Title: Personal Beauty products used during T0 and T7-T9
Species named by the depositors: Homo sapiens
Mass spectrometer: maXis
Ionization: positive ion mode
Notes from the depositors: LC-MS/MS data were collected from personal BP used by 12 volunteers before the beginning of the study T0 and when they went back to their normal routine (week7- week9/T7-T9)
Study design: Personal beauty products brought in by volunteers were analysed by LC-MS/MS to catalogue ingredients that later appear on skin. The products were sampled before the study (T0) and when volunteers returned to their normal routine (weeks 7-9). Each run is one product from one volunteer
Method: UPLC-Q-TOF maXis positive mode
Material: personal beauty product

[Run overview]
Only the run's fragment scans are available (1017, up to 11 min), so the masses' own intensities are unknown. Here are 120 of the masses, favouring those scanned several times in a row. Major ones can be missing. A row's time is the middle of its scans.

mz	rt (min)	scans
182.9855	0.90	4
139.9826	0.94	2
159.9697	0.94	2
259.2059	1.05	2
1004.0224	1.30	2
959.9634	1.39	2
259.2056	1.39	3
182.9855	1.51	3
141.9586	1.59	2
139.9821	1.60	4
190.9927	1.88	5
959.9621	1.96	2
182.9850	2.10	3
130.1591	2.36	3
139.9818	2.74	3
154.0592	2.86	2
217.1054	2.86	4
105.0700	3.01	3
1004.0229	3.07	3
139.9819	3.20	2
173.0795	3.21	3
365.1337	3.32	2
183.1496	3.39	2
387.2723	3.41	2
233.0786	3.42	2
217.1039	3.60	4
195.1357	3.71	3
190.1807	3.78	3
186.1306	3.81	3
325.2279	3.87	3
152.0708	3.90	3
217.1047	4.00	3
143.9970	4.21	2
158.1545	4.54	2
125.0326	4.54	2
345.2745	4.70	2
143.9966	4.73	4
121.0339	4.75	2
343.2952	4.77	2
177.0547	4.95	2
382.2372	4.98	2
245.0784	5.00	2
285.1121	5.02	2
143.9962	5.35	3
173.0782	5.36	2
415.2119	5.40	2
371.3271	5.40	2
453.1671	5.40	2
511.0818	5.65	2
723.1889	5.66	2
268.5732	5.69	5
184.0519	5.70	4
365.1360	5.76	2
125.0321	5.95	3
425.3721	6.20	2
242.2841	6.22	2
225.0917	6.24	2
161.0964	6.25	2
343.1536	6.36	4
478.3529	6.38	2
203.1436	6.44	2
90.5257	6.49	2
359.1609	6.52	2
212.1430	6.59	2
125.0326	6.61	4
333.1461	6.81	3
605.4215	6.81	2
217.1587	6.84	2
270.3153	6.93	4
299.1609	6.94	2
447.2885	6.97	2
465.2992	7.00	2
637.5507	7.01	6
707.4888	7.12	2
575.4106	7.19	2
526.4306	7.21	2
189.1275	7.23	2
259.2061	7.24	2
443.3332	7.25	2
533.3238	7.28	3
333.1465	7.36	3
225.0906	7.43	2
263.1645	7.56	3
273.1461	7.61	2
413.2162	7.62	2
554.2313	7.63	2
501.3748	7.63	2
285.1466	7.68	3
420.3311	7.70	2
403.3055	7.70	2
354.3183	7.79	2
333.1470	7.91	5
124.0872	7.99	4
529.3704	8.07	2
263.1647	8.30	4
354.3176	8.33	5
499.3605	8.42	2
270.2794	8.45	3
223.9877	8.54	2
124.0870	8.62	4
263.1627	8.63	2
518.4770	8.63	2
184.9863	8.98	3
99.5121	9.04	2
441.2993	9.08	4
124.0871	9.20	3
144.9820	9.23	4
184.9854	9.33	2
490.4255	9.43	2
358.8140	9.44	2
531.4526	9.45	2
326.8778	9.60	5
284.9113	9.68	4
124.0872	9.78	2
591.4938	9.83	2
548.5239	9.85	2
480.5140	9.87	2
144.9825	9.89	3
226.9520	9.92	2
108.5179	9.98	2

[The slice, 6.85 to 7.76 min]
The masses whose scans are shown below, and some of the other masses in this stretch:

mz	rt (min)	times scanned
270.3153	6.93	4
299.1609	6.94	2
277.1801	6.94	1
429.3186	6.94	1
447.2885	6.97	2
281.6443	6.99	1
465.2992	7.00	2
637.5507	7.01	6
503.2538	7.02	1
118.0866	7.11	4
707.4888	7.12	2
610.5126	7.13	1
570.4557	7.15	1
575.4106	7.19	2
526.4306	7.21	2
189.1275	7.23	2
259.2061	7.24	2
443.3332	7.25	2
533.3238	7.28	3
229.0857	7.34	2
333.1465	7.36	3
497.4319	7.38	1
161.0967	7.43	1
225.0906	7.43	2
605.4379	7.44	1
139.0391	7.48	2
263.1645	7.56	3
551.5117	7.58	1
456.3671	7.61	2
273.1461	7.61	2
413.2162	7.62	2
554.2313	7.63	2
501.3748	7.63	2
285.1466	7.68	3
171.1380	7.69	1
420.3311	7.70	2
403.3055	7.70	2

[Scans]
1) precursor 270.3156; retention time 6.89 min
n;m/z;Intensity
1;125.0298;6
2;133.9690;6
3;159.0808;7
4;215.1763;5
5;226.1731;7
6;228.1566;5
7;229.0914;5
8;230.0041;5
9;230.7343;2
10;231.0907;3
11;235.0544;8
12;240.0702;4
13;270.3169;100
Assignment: Best ion formula, uncertain: C18H40N+.

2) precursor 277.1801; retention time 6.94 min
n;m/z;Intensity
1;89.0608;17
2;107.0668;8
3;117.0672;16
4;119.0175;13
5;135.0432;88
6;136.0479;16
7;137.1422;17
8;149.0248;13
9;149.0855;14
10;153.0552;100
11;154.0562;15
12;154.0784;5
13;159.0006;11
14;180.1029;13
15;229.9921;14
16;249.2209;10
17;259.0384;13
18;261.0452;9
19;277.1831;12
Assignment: Best ion formula, uncertain: C17H25O3+.
Peak formulas, by exact mass:
135.0432: C8H7O2+
153.0552: C8H9O3+

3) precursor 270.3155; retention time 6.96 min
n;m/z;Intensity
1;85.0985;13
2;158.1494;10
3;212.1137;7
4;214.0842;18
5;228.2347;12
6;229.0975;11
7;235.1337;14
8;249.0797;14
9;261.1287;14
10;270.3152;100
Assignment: Best ion formula, uncertain: C18H40N+.

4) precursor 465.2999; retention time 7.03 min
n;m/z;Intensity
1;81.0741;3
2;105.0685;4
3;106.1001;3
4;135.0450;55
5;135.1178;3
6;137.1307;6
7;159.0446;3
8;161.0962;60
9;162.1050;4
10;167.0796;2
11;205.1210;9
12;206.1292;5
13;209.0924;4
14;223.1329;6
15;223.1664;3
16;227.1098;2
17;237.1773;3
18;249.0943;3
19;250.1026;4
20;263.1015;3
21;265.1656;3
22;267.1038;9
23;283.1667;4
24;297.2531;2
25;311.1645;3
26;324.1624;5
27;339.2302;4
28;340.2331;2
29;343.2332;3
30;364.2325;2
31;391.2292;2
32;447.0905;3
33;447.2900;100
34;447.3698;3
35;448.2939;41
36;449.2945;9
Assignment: Best ion formula, uncertain: C30H41O4+.
Peak formulas, by exact mass:
135.0450: C8H7O2+
161.0962: C11H13O+
205.1210: C13H17O2+
223.1329: C13H19O3+
339.2302: C23H31O2+
447.2900: C30H39O3+ (loss of H2O)

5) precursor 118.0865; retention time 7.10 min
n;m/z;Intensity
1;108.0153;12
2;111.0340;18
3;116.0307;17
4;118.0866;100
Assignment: Best ion formula, uncertain: C5H12NO2+.

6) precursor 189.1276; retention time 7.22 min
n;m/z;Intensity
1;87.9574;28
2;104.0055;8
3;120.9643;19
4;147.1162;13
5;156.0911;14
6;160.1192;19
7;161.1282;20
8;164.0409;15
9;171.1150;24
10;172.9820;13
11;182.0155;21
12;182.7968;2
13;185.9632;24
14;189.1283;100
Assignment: The ion is C13H17O+. This scan alone may not settle the call. Much of the strong signal is not assigned to this ion.

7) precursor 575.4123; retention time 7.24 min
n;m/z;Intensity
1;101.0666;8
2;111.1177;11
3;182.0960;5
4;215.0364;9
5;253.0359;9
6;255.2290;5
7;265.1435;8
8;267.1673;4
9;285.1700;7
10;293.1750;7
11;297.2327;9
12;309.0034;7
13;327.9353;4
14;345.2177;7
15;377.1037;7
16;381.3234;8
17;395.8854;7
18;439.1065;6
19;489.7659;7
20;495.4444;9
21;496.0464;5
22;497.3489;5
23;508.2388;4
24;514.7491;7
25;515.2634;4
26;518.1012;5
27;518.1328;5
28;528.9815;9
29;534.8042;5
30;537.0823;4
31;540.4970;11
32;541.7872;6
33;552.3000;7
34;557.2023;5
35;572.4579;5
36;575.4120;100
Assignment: Mass differences fit HPO3 to 495.4444. No confident formula. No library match.

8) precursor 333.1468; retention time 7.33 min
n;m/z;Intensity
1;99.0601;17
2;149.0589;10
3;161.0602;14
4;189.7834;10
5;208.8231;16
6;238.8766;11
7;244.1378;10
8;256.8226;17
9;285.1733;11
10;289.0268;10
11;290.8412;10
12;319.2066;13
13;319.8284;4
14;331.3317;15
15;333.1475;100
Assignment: The ion is C20H22NaO3+. This ion alone may not settle the call.

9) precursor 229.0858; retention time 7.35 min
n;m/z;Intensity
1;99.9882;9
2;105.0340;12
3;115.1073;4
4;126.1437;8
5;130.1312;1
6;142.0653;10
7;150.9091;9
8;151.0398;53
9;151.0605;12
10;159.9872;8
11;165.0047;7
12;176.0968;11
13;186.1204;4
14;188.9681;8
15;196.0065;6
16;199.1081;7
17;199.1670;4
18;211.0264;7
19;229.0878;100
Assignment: C14H13O3+; most likely C14H12O3 as [M+H]+. No structure assigned.

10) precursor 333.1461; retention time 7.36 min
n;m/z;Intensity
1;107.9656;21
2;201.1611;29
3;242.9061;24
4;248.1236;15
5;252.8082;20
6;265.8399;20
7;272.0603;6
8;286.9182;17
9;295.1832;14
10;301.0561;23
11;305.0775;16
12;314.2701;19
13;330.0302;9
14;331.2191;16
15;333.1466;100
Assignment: The ion is C20H22NaO3+. This ion alone may not settle the call. Much of the strong signal is not assigned to this ion.

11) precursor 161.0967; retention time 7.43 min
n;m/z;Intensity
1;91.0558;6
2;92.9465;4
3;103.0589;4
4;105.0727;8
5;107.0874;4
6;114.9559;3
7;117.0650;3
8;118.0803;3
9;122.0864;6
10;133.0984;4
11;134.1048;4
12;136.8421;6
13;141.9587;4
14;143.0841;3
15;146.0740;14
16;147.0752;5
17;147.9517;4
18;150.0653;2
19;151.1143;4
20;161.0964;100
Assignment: Best ion formula, uncertain: C11H13O+. This scan alone may not settle the call.

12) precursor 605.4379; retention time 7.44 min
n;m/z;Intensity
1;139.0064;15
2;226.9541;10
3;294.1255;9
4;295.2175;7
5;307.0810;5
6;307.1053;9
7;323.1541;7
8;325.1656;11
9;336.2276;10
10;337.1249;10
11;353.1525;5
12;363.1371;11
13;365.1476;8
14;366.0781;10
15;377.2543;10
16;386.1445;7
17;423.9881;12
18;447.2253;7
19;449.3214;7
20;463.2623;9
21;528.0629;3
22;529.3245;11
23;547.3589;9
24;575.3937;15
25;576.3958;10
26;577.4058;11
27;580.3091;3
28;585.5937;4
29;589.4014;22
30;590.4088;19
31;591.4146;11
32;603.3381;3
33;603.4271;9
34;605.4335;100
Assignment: Mass differences fit C2H4 to 577.4058. Tentative formulas, best first: C31H61N2O9+, score 0.08. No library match.

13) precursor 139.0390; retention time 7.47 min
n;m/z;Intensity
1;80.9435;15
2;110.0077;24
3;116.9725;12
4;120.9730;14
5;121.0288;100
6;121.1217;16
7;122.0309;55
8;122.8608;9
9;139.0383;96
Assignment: C7H7O3+; most likely C7H6O3 as [M+H]+. No structure assigned.

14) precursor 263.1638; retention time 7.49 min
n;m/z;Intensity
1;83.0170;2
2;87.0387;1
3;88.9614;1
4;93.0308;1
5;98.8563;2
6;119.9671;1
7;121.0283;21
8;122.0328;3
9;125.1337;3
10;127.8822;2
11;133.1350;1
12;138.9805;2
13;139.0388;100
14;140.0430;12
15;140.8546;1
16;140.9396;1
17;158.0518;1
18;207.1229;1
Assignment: Tentative formulas, best first: C16H23O3+, score 0.76. Under C16H23O3+: assigned ions: 139.0388 C7H7O3+, 121.0283 C7H5O2+. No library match.

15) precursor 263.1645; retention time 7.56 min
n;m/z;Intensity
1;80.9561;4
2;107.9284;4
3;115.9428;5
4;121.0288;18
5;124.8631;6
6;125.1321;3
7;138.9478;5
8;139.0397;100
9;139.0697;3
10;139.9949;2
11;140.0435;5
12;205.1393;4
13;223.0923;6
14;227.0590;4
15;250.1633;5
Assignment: Tentative formulas, best first: C16H23O3+, score 0.55. Under C16H23O3+: assigned product ions: 139.0397 C7H7O3+, 121.0288 C7H5O2+. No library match.

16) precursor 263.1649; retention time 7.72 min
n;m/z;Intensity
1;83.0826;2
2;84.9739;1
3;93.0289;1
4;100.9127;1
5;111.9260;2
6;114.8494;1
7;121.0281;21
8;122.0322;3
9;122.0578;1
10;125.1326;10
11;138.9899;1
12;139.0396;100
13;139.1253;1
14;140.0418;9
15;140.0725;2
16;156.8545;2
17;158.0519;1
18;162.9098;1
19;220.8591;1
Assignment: Best ion formula, uncertain: C16H23O3+. This ion alone may not settle the call.
Peak formulas, by exact mass:
121.0281: C7H5O2+
125.1326: C9H17+
139.0396: C7H7O3+

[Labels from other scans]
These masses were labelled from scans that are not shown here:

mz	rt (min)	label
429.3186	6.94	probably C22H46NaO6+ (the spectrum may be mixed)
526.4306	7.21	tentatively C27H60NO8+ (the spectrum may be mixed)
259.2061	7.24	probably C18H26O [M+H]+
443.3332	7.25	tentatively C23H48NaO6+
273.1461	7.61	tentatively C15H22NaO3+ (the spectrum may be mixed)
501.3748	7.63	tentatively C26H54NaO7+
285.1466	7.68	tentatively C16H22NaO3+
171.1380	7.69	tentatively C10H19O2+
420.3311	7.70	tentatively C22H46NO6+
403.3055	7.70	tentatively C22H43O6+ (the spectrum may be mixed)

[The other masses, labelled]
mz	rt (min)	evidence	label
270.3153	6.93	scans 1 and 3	tentatively C18H40N+
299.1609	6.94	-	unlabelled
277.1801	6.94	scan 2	tentatively C17H25O3+
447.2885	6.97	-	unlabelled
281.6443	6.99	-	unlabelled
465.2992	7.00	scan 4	tentatively C30H41O4+
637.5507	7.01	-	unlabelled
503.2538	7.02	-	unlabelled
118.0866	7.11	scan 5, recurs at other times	tentatively C5H12NO2+ (perhaps background, or a peak's tail)
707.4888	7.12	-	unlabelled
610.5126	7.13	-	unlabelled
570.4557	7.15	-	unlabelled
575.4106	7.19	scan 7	unlabelled
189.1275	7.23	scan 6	probably C13H17O+ (the spectrum may be mixed)
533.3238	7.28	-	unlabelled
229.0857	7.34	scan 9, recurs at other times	probably C14H12O3 [M+H]+ (perhaps background, or a peak's tail)
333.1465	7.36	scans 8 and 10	probably C20H22NaO3+
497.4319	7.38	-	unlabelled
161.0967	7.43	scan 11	tentatively C11H13O+
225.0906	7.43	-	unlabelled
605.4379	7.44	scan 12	unlabelled
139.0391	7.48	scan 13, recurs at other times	probably C7H6O3 [M+H]+ (perhaps background, or a peak's tail)
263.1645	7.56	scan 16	tentatively C16H23O3+
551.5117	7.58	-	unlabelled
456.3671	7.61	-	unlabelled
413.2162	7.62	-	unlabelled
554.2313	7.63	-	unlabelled